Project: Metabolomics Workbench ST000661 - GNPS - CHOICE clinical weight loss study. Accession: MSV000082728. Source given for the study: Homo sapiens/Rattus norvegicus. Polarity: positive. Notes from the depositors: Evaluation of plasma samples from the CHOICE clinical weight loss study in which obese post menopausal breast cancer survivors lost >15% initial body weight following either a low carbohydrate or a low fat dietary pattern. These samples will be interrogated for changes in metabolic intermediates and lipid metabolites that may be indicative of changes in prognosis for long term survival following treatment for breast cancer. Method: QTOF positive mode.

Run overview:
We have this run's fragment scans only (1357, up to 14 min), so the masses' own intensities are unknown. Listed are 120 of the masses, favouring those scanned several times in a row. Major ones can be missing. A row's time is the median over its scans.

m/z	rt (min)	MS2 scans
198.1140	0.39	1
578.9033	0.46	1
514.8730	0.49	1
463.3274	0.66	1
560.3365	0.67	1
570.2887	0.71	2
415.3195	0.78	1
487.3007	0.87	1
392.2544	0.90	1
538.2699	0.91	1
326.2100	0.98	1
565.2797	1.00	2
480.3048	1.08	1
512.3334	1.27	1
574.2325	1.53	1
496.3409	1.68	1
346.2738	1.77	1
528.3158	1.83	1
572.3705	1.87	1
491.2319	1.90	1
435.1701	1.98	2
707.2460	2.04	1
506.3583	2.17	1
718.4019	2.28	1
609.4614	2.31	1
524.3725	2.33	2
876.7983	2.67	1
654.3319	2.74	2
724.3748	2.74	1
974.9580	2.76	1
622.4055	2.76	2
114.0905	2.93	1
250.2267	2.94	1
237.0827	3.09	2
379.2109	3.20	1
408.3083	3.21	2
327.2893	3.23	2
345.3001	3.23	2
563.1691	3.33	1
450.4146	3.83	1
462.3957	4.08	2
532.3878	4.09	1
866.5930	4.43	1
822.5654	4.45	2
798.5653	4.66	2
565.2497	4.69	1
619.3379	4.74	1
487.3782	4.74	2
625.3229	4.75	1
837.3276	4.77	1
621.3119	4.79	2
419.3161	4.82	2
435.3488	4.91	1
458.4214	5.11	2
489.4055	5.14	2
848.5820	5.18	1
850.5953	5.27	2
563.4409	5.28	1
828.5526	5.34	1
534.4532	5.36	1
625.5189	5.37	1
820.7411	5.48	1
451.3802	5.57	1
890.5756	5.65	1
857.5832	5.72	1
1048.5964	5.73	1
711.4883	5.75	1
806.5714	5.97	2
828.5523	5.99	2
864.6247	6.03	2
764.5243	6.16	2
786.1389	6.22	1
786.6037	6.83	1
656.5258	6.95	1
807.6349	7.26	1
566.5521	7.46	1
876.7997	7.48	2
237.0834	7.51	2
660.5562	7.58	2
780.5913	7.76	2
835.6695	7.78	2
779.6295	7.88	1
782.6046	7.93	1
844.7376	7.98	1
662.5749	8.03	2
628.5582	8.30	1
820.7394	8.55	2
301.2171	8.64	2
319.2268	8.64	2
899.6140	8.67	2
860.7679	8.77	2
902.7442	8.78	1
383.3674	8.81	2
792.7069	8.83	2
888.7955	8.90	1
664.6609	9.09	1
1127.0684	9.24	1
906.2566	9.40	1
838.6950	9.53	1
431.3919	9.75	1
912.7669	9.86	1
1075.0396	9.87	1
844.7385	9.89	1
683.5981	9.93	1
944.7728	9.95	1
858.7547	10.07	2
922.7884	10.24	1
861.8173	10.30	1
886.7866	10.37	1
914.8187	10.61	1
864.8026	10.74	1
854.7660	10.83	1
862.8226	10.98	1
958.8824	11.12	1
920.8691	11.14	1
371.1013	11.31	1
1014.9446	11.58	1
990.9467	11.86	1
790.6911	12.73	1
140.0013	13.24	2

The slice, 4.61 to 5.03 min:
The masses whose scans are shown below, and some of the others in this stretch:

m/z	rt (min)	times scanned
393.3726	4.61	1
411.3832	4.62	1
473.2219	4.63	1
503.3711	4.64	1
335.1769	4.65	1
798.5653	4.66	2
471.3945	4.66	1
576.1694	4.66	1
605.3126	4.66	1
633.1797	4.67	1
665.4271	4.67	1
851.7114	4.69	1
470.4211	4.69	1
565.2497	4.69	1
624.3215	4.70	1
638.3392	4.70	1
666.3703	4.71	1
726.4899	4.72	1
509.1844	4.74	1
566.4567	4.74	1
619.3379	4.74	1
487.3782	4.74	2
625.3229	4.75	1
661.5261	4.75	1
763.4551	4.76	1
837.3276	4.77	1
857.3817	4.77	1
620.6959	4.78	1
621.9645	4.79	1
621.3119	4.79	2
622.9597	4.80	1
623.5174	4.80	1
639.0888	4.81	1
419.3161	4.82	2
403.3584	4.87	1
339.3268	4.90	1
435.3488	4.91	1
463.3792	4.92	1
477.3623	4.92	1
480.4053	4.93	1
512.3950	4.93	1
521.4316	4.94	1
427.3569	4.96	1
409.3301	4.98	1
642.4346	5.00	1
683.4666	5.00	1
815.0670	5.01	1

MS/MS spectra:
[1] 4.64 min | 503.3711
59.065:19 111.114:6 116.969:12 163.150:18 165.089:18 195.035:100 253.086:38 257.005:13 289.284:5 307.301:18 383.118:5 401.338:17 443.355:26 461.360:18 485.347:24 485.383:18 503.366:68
Best ion formula, uncertain: C31H51O5+. This scan alone may not settle the call.

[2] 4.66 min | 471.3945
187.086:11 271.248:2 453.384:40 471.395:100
Best ion formula, uncertain: C30H51N2O2+.
Assigned peaks: 187.086 = C11H11N2O+; 453.384 = C30H49N2O+; 471.395 = precursor

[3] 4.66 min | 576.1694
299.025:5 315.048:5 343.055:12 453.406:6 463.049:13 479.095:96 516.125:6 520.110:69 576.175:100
Neutral losses: C4H8 to 520.110. Ranked ion formulas (unconfirmed): C25H31NNaO13+ 0.39. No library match.

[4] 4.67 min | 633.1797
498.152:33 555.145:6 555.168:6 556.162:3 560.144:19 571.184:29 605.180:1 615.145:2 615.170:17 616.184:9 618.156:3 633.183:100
Formula only (level 4): C33H22F2N8O4, [M+H]+.
Assigned peaks: 615.170 = C33H21F2N8O3+; 616.184 = C33H22F2N8O3+•; 633.183 = precursor

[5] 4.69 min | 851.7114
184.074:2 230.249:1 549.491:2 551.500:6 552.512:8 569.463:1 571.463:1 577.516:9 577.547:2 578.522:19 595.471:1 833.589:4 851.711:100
Best ion formula, uncertain: C53H96NaO6+. The call may need more than this one scan.

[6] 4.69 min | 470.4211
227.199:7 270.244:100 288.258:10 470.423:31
Likely formula C28H55NO4 ([M+H]+, ion C28H56NO4+).
Assigned peaks: 270.244 = C16H32NO2+; 470.423 = precursor
Possible structures for C28H55NO4 [M+H]+ (probability): 2-[dodecanoyl(2-hydroxyethyl)amino]ethyl dodecanoate, CCCCCCCCCCCC(=O)OCCN(CCO)C(=O)CCCCCCCCCCC (0.43); 2-(2-dodecanoyloxyethylamino)ethyl dodecanoate, CCCCCCCCCCCC(=O)OCCNCCOC(=O)CCCCCCCCCCC (0.08); none of these (0.49)

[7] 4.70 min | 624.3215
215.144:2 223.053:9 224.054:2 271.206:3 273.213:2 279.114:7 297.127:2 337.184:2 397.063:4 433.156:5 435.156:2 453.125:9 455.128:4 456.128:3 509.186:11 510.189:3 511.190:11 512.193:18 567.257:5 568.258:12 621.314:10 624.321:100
Neutral losses: C4H8 to 568.258. Ranked ion formulas (unconfirmed): C32H50NO9S+ 0.10. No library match.

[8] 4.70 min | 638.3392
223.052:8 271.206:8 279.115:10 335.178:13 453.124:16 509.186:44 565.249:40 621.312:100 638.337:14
Best ion formula, uncertain: C33H54NO7P2+.
Assigned peaks: 223.052 = C11H12O3P+; 271.206 = C19H27O+; 279.115 = C15H20O3P+; 453.124 = C21H27O7P2+; 509.186 = C25H35O7P2+; 565.249 = C29H43O7P2+; 621.312 = C33H51O7P2+; 638.337 = precursor
Possible structures for C33H50O7P2 [M+NH4]+ (probability): CC(C)(C)c1ccc(OP2OCC3(CO2)COP(=O)(Oc2ccc(C(C)(C)C)cc2C(C)(C)C)OC3)c(C(C)(C)C)c1 (0.39); none of these (0.61)

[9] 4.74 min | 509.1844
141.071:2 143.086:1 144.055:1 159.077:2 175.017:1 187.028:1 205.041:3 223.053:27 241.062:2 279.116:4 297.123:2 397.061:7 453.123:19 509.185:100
Likely metal adduct ion.

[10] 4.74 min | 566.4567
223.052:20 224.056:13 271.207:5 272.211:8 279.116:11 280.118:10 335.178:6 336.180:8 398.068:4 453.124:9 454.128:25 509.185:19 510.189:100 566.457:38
Best ion formula, uncertain: C30H65NO6P+.

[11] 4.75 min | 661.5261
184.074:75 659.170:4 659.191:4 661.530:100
Likely formula C36H73N2O6P ([M+H]+, ion C36H74N2O6P+).
Assigned peaks: 184.074 = C5H15NO4P+; 661.530 = precursor

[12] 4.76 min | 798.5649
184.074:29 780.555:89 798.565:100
Tentatively the lipid PC O-36:5;O2 (C44H80NO9P, [M+H]+).
Assigned peaks: 184.074 = C5H15NO4P+; 780.555 = C44H79NO8P+; 798.565 = precursor

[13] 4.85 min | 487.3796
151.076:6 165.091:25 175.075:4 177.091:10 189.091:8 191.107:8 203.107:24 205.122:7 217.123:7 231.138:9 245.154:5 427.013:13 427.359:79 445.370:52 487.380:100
Composition C31H51O4+; not identified further.
Assigned peaks: 151.076 = C9H11O2+; 165.091 = C10H13O2+; 175.075 = C11H11O2+; 177.091 = C11H13O2+; 189.091 = C12H13O2+; 191.107 = C12H15O2+; 203.107 = C13H15O2+; 205.122 = C13H17O2+; 217.123 = C14H17O2+; 231.138 = C15H19O2+; 245.154 = C16H21O2+; 427.359 = C29H47O2+; 445.370 = C29H49O3+; 487.380 = precursor

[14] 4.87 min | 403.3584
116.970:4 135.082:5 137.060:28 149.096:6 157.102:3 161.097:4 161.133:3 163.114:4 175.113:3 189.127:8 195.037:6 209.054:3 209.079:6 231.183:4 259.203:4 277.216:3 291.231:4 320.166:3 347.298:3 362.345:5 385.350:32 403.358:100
Composition C27H47O2+; not identified further.
Assigned peaks: 137.060 = C8H9O2+; 149.096 = C10H13O+; 157.102 = C12H13+; 161.097 = C11H13O+; 161.133 = C12H17+; 175.113 = C12H15O+; 189.127 = C13H17O+; 277.216 = C18H29O2+; 291.231 = C19H31O2+; 347.298 = C23H39O2+; 385.350 = C27H45O+; 403.358 = precursor
Possible structures for C27H46O2 [M+H]+ (probability): delta-Tocopherol, Cc1cc(O)cc2c1OC(C)(CCCC(C)CCCC(C)CCCC(C)C)CC2 (0.24); 5Alpha-Cholestan-3Beta-Ol-6-One, CC(C)CCCC(C)C1CCC2C3CC(=O)C4CC(O)CCC4(C)C3CCC12C (0.09); 4-icosylbenzoic acid, CCCCCCCCCCCCCCCCCCCCc1ccc(C(=O)O)cc1 (0.04); CC1=CC(=O)C=C(CCC(C)CCCC(C)CCCC(C)CCCC(C)C)C1=O (in silico) (0.03); none of these (0.60)

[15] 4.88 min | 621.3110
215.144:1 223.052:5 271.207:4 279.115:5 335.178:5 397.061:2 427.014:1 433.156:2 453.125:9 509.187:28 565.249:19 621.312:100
Likely formula C33H50O7P2 ([M+H]+, ion C33H51O7P2+). Class: Benzene and substituted derivatives.
Assigned peaks: 215.144 = C15H19O+; 223.052 = C11H12O3P+; 271.207 = C19H27O+; 397.061 = C17H19O7P2+; 433.156 = C19H31O7P2+; 453.125 = C21H27O7P2+; 509.187 = C25H35O7P2+; 565.249 = C29H43O7P2+; 621.312 = precursor

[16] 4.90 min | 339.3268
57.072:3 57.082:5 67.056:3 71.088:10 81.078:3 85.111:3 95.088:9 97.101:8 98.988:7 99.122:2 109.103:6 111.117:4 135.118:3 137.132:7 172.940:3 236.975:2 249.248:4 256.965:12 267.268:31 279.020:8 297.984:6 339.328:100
Composition C22H43O2+; not identified further.

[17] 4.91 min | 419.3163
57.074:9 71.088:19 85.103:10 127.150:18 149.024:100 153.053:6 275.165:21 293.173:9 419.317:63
Likely formula C26H42O4 ([M+H]+, ion C26H43O4+). Class: Benzene and substituted derivatives. This scan alone may not settle the call.
Assigned peaks: 149.024 = C8H5O3+; 275.165 = C17H23O3+; 419.317 = precursor
Possible structures for C26H42O4 [M+H]+ (probability): Diisononyl phthalate, CC(C)CCCCCCOC(=O)c1ccccc1C(=O)OCCCCCCC(C)C (0.27); Dinonyl phthalate, CCCCCCCCCOC(=O)c1ccccc1C(=O)OCCCCCCCCC (0.05); bis(2,6-dimethylheptan-2-yl) benzene-1,2-dicarboxylate, CC(C)CCCC(C)(C)OC(=O)c1ccccc1C(=O)OC(C)(C)CCCC(C)C (0.04); Octyl decyl phthalate, CCCCCCCCCCOC(=O)c1ccccc1C(=O)OCCCCCCCC (0.04); bis(2,6-dimethylheptan-2-yl) benzene-1,4-dicarboxylate, CC(C)CCCC(C)(C)OC(=O)c1ccc(C(=O)OC(C)(C)CCCC(C)C)cc1 (0.03); none of these (0.57)

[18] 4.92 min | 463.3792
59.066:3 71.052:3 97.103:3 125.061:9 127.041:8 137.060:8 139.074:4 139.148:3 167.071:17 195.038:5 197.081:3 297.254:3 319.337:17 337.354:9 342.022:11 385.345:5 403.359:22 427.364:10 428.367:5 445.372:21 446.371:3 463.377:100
Likely formula C29H50O4 ([M+H]+, ion C29H51O4+). This scan alone may not settle the call.
Assigned peaks: 125.061 = C7H9O2+; 137.060 = C8H9O2+; 139.148 = C10H19+; 167.071 = C9H11O3+; 197.081 = C10H13O4+; 319.337 = C23H43+; 403.359 = C27H47O2+; 428.367 = C29H48O2+•; 445.372 = C29H49O3+; 463.377 = precursor
Possible structures for C29H50O4 [M+H]+ (probability): CC1=C(C)C(=O)C2(CCC(C)(O)CCCC(C)CCCC(C)CCCC(C)C)OC2(C)C1=O (0.11); Alpha-Tocospiro A, CC(=O)C1(O)C(C)=C(C)C(=O)C12CCC(C)(CCCC(C)CCCC(C)CCCC(C)C)O2 (0.10); CC1=C(CCC(C)(O)CCCC(C)CCCC(C)CCCC(C)C)C(=O)C2(C)OC2(C)C1=O (0.10); CC(=O)C12OC(C)(CCCC(C)CCCC(C)CCCC(C)C)CCC1(O)C(=O)C(C)=C2C (0.05); CC1=C2CCC(C)(CCCC(C)CCCC(C)CCCC(C)C)OC23OC3(C)C(C)(O)C1=O (0.03); none of these (0.61)

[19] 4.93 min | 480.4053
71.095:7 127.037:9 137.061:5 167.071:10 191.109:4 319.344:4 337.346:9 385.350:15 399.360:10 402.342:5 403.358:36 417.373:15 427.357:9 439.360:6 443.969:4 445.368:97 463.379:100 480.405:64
Elutes with scan 18, and the two masses fit one molecule, C29H50O4, as [M+H]+ there and [M+NH4]+ here. So this ion is probably C29H54NO4+.
Assigned peaks: 137.061 = C8H9O2+; 167.071 = C9H11O3+; 337.346 = C23H45O+; 385.350 = C27H45O+; 403.358 = C27H47O2+; 417.373 = C28H49O2+; 427.357 = C29H47O2+; 445.368 = C29H49O3+; 463.379 = C29H51O4+; 480.405 = precursor

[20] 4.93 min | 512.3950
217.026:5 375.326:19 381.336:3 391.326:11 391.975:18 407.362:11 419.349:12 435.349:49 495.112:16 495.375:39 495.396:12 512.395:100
Composition C29H54NO6+; not identified further. This scan alone may not settle the call.

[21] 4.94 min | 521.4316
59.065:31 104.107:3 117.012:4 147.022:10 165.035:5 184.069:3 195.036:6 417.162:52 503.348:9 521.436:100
Best ion formula, uncertain: C31H57N2O4+. This ion alone may not settle the call.

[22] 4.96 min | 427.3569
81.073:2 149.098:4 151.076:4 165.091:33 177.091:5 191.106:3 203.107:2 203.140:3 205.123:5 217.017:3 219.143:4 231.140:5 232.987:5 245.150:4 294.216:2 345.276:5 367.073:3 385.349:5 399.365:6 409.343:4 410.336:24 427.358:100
Best ion formula, uncertain: C29H47O2+.
Assigned peaks: 149.098 = C10H13O+; 151.076 = C9H11O2+; 165.091 = C10H13O2+; 177.091 = C11H13O2+; 191.106 = C12H15O2+; 203.107 = C13H15O2+; 205.123 = C13H17O2+; 231.140 = C15H19O2+; 385.349 = C27H45O+; 399.365 = C28H47O+; 427.358 = precursor
Possible structures for C29H46O2 [M+H]+ (probability): CC(C)=CCCC(C)=CCCC(C)CCCC1(C)CCc2c(C)c(O)c(C)c(C)c2O1 (0.47); C=CC(C(C)CCC=C(C)CCCC(C)C)C1(C)CCc2c(C)c(O)c(C)c(C)c2O1 (0.04); none of these (0.49)

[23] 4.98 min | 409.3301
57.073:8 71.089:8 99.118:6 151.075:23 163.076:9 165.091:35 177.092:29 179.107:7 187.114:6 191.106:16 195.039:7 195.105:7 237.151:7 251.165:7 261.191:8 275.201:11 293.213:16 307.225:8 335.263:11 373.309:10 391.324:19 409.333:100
Best ion formula, uncertain: C25H45O4+. This scan alone may not settle the call.
Assigned peaks: 99.118 = C7H15+; 151.075 = C9H11O2+; 163.076 = C10H11O2+; 165.091 = C10H13O2+; 177.092 = C11H13O2+; 179.107 = C11H15O2+; 251.165 = C15H23O3+; 293.213 = C18H29O3+; 373.309 = C25H41O2+; 391.324 = C25H43O3+; 409.333 = precursor

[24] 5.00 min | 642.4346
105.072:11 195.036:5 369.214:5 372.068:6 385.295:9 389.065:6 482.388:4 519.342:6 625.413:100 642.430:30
Best ion formula, uncertain: C38H60NO7+.
Assigned peaks: 385.295 = C22H41O5+; 482.388 = C28H52NO5+; 625.413 = C38H57O7+
Possible structures for C38H56O7 [M+NH4]+ (probability): CCCCCCCCCCCCCCCC(=O)OCC(O)C1OC(c2ccc(C)cc2)OC2COC(c3ccc(C)cc3)OC21 (in silico) (0.10); none of these (0.90)

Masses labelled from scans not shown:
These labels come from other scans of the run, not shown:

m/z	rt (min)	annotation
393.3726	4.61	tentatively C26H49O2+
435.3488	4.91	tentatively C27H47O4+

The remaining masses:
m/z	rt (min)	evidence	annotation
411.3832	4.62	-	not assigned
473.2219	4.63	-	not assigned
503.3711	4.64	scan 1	tentatively C31H51O5+
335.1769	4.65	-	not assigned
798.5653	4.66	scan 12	tentatively PC O-36:5;O2, C44H80NO9P [M+H]+
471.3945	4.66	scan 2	tentatively C30H51N2O2+
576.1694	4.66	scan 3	not assigned
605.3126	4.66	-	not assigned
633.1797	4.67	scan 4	probably C33H22F2N8O4 [M+H]+
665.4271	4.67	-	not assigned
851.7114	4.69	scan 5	tentatively C53H96NaO6+
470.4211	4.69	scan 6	probably C28H55NO4 [M+H]+
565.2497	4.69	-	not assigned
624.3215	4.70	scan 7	not assigned
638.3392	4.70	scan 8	tentatively C33H54NO7P2+
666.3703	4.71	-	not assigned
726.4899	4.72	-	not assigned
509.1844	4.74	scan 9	probably a metal adduct ion
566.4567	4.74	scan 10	tentatively C30H65NO6P+
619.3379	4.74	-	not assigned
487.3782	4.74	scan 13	C31H51O4+
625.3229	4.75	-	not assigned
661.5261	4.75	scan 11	probably C36H73N2O6P [M+H]+
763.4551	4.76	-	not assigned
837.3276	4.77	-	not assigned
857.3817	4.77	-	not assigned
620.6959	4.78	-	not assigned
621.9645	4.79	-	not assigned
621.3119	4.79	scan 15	probably C33H50O7P2 [M+H]+
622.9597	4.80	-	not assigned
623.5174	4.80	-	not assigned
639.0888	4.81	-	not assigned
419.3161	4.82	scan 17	probably C26H42O4 [M+H]+
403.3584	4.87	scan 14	C27H47O2+
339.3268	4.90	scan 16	probably C22H43O2+
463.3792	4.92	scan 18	probably C29H50O4 [M+H]+
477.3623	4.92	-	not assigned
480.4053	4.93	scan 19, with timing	probably [M+NH4]+ of the molecule that gives 463.3792 (C29H50O4)
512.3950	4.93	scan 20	probably C29H54NO6+
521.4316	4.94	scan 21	tentatively C31H57N2O4+
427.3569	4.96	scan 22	tentatively C29H47O2+
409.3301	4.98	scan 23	tentatively C25H45O4+
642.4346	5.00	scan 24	tentatively C38H60NO7+
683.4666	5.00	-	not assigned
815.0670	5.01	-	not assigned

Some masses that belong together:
- At 4.92 min, 2 masses probably come from one molecule, C29H50O4: 463.3792 [M+H]+ and 480.4053 [M+NH4]+.